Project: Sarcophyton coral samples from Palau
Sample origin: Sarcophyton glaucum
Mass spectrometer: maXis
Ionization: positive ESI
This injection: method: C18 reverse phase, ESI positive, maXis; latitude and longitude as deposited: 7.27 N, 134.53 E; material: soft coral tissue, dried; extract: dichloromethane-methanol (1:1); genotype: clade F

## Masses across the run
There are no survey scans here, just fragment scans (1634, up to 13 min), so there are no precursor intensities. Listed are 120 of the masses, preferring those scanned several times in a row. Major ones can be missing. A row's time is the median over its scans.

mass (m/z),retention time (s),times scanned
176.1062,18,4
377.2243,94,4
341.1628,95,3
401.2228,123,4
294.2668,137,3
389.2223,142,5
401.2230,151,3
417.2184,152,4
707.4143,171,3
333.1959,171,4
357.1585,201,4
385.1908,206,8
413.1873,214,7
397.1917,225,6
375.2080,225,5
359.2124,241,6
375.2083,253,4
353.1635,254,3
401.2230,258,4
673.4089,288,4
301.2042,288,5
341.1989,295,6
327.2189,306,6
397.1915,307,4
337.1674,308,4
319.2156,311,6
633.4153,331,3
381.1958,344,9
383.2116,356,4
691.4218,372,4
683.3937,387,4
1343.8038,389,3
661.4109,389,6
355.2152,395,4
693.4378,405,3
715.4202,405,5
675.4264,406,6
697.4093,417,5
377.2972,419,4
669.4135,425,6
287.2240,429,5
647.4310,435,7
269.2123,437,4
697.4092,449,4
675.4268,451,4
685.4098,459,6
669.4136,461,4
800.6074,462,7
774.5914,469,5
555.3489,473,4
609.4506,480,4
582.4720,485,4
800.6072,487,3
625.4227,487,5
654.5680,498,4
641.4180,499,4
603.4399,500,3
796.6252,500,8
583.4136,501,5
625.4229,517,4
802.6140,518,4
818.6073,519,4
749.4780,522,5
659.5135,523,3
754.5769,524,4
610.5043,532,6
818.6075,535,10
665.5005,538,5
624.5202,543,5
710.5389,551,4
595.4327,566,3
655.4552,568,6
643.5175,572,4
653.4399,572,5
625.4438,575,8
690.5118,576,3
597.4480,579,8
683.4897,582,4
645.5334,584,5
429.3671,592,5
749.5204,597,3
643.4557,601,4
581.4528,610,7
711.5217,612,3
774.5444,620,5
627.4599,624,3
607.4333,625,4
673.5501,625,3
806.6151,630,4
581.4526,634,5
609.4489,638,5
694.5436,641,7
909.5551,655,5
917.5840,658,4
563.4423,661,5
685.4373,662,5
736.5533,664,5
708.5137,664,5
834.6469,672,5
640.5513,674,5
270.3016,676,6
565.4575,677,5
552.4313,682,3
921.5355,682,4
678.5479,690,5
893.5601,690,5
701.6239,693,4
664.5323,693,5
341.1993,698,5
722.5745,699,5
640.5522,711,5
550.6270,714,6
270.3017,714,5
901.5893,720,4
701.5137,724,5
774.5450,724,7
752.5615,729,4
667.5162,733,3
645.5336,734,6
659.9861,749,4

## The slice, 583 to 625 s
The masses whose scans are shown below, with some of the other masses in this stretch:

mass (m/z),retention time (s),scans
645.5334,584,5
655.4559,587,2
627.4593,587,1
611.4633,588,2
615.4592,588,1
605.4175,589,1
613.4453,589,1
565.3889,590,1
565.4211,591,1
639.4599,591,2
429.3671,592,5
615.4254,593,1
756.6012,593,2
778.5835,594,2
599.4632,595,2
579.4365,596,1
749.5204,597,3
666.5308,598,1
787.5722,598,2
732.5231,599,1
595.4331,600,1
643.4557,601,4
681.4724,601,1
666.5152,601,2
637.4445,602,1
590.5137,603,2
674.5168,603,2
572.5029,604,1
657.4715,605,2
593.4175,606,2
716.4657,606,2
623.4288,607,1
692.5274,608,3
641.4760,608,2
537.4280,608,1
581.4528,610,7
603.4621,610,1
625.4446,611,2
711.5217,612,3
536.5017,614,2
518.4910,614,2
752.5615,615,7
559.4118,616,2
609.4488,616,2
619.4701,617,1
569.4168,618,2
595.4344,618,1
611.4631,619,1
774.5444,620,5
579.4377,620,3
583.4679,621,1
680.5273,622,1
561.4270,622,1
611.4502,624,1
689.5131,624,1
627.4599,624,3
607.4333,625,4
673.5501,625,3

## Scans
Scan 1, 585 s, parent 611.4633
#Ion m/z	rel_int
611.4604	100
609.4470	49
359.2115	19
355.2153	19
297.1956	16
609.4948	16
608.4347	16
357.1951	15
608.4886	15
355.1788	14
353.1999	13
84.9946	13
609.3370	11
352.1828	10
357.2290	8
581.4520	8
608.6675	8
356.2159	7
Mass differences fit CH2O to 581.4520.

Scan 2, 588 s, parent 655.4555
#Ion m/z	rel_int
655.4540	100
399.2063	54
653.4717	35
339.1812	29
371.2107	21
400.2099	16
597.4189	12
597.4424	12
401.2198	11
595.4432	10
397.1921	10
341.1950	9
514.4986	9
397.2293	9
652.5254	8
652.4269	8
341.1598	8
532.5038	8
No annotation.

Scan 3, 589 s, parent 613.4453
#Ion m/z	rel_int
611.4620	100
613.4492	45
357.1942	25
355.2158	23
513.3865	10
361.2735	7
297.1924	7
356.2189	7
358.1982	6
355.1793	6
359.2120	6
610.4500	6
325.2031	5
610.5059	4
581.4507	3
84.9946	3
Tentative composition C36H62NaO6+. A better scan would help confirm this. Some main peaks are unassigned, so the spectrum may be mixed.

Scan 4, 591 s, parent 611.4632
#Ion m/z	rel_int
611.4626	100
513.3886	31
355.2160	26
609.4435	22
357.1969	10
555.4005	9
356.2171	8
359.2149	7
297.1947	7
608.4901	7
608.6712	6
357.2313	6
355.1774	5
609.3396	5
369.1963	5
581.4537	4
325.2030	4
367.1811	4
Mass differences fit C4H8 to 555.4005.

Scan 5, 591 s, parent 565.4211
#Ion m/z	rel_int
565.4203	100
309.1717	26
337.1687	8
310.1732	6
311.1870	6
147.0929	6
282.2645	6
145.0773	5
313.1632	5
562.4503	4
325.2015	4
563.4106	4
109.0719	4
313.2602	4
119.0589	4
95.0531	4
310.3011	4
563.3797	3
Not annotated.

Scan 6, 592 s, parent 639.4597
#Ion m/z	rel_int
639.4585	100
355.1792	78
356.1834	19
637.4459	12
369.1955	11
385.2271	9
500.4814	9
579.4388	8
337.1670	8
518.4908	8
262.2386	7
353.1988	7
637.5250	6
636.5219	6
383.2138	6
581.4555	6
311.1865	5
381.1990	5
Tentative composition C38H64NaO6+. This ion alone may not settle the call.

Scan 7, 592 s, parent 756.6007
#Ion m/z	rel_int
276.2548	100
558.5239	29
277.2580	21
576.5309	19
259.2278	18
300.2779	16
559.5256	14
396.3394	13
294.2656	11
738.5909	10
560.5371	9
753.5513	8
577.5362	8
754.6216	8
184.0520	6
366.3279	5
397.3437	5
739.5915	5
Tentative composition C43H82NO9+. A better scan would help confirm this.

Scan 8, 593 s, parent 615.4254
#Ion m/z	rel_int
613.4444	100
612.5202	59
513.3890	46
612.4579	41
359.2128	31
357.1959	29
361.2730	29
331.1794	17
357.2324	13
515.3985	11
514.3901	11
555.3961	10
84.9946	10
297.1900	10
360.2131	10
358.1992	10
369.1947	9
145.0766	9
By mass alone: 145.0766 C9H9N2+.

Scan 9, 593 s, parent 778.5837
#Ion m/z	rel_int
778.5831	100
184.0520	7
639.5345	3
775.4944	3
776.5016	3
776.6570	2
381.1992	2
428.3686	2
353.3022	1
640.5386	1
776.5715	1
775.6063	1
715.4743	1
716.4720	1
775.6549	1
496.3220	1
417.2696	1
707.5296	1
Tentative composition C43H81NNaO9+. This ion alone may not settle the call. Confidence 0.66.
Assigned peaks: 778.5831: precursor; 353.3022: C20H42NaO3+; 184.0520: C12H8O2+•

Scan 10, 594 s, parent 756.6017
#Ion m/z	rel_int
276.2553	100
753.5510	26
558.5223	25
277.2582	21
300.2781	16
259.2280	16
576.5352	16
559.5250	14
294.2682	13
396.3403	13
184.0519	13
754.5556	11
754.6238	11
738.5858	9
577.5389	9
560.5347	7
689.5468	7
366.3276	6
Tentative composition C43H82NO9+. A better scan would help confirm this.

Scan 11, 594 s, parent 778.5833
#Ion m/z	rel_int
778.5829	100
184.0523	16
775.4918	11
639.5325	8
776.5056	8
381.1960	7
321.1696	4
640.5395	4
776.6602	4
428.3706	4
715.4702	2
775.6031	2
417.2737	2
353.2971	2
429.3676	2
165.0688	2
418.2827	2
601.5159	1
Tentative composition C43H81NNaO9+. This ion alone may not settle the call.

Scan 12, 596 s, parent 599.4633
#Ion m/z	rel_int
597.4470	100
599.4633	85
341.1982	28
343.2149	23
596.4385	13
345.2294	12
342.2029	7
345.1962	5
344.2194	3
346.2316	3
Candidate ion formulas, none certain: C33H63N2O7+ 0.77. Top candidate: [M+H]+ of C33H62N2O7.

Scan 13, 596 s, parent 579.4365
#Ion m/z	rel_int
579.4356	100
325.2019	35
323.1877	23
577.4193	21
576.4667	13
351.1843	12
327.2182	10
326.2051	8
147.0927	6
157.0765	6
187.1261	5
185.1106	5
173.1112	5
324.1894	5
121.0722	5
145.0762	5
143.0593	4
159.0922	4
By mass alone: 157.0765 C10H9N2+, 145.0762 C9H9N2+.

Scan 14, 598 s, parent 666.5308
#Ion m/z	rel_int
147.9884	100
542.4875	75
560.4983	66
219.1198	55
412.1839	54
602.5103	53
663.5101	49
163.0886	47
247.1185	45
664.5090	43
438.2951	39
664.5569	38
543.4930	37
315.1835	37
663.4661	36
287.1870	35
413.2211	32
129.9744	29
Tentative composition C39H72NO7+. This ion alone may not settle the call.

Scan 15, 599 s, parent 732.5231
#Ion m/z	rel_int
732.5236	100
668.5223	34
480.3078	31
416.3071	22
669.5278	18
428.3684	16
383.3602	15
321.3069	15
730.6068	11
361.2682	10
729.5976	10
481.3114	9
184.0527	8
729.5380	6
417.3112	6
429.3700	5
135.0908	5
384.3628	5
Unassigned.

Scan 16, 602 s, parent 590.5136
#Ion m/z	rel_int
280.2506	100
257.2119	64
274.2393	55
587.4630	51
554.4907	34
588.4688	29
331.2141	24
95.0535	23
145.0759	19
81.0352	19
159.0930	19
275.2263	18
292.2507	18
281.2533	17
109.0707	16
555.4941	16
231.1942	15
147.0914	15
Mass differences fit 2 H2O to 554.4907. By mass alone: 145.0759 C9H9N2+.

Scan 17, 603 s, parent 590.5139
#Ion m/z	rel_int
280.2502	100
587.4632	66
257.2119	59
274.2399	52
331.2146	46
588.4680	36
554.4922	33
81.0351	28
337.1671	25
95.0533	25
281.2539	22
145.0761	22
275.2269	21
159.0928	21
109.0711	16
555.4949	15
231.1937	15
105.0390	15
Mass differences fit 2 H2O to 554.4922. By mass alone: 145.0761 C9H9N2+.

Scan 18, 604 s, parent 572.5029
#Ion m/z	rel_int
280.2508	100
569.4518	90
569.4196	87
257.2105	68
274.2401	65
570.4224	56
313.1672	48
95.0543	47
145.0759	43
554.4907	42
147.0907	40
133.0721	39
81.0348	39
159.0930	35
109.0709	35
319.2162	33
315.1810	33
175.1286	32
Mass differences fit H2O to 554.4907. By mass alone: 145.0759 C9H9N2+.

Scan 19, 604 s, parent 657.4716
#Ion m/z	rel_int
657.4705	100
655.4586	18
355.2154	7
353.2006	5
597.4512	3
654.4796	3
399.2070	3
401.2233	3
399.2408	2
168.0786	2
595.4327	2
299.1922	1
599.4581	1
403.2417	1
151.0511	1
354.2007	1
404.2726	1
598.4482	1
Tentative composition C38H66NaO7+. A better scan would help confirm this.

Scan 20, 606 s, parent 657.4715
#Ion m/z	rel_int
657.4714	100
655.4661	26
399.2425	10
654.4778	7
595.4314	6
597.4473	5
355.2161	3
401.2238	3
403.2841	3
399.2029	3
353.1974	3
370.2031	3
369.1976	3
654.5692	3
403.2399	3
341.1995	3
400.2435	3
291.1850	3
Tentative composition C38H66NaO7+. A better scan would help confirm this.

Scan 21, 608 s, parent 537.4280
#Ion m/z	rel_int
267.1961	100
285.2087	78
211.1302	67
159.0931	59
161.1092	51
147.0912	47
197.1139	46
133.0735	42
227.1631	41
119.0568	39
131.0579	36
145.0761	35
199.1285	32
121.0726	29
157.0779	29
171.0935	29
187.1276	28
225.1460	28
By mass alone: 145.0761 C9H9N2+.

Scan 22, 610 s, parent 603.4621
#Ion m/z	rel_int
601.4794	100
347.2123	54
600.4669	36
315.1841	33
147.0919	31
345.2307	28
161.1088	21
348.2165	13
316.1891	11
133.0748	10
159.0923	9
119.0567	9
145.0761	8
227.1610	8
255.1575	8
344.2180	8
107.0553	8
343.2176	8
By mass alone: 145.0761 C9H9N2+.

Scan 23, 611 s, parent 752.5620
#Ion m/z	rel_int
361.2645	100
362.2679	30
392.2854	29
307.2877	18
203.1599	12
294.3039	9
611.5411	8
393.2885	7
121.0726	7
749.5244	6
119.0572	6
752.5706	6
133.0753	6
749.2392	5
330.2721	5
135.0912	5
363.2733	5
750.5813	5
A weak lead: PE O-38:5, C43H78NO7P, [M+H]+. A better scan would help confirm this. Confidence 0.67.
Assigned peaks: 611.5411: C41H71O3+ (C2H8NO4P lost)

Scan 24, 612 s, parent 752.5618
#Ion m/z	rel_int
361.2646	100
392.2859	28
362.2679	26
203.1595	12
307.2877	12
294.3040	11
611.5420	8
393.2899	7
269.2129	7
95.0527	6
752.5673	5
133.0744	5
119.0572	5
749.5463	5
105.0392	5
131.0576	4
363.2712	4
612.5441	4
A weak lead: PE O-38:5, C43H78NO7P, [M+H]+. A better scan would help confirm this. Confidence 0.67.
Assigned peaks: 752.5673: precursor; 611.5420: C41H71O3+ (C2H8NO4P lost)

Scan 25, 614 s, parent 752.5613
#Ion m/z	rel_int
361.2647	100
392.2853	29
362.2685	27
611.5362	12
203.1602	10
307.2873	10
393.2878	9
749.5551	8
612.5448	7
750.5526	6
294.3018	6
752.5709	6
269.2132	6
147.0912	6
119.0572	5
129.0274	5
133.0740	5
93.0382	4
Tentative composition C43H79NO7P+. A better scan would help confirm this. Confidence 0.79.

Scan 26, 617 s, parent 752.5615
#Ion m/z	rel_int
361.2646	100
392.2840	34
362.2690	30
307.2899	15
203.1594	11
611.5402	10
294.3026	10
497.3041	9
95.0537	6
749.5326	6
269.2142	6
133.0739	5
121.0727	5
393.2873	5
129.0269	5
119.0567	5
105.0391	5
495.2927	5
Tentative composition C43H79NO7P+. A better scan would help confirm this. Confidence 0.77.
Assigned peaks: 611.5402: C41H71O3+ (C2H8NO4P lost); 497.3041: C27H46O6P+

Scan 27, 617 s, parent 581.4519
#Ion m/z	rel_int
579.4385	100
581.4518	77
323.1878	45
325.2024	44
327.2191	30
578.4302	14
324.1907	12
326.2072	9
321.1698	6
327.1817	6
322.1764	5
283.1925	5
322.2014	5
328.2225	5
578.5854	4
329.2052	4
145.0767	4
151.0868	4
Candidate ion formulas, none certain: C33H61N2O6+ 0.14.

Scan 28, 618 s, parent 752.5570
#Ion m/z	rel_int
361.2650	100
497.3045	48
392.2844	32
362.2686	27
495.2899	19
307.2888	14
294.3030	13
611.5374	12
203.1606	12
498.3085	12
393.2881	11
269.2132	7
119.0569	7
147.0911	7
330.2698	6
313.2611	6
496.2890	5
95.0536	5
Tentative composition C43H79NO7P+. A better scan would help confirm this. Confidence 0.56.
Assigned peaks: 497.3045: C27H46O6P+

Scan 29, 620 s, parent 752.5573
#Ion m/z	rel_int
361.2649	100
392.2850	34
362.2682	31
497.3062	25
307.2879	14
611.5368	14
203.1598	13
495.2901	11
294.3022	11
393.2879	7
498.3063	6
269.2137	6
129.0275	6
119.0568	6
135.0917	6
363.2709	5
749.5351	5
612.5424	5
Tentative composition C43H79NO7P+. A better scan would help confirm this. Confidence 0.74.

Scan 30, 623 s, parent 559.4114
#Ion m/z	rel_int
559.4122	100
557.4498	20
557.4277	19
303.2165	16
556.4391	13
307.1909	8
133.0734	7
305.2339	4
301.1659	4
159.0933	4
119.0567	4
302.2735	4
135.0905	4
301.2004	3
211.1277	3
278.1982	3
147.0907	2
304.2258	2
Not annotated.

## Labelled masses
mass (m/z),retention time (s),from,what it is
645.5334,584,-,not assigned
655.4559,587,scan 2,not assigned
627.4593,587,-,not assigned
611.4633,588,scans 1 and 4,not assigned
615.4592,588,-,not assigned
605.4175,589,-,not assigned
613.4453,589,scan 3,tentatively C36H62NaO6+ (the spectrum may be mixed)
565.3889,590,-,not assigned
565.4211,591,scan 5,not assigned
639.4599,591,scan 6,tentatively C38H64NaO6+
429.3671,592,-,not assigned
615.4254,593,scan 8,not assigned
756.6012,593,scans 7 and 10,tentatively C43H82NO9+
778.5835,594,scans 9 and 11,tentatively C43H81NNaO9+
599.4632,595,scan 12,not assigned
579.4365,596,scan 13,not assigned
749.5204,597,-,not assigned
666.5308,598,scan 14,tentatively C39H72NO7+
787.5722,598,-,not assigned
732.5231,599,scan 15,not assigned
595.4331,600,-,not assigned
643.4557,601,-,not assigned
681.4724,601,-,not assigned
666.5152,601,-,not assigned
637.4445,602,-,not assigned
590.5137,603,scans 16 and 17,not assigned
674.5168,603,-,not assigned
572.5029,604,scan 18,not assigned
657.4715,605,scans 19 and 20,tentatively C38H66NaO7+
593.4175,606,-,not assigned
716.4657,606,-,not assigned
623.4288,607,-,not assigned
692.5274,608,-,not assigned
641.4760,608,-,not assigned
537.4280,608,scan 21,not assigned
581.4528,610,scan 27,not assigned
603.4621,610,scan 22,not assigned
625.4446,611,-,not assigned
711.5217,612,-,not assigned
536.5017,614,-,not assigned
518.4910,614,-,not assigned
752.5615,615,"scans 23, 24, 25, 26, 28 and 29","tentatively PE O-38:5, C43H78NO7P [M+H]+"
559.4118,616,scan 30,not assigned
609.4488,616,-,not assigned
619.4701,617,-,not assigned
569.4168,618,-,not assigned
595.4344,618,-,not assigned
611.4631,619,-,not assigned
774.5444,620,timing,probably [M+Na]+ of the molecule that gives 752.5615 (tentatively PE O-38:5)
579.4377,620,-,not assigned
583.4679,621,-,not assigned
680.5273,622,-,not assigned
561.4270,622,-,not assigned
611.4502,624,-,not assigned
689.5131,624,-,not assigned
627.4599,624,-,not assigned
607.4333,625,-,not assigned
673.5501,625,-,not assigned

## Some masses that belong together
- At 615 s, 2 masses probably come from one molecule, tentatively PE O-38:5 (C43H78NO7P): 752.5615 [M+H]+ and 774.5444 [M+Na]+.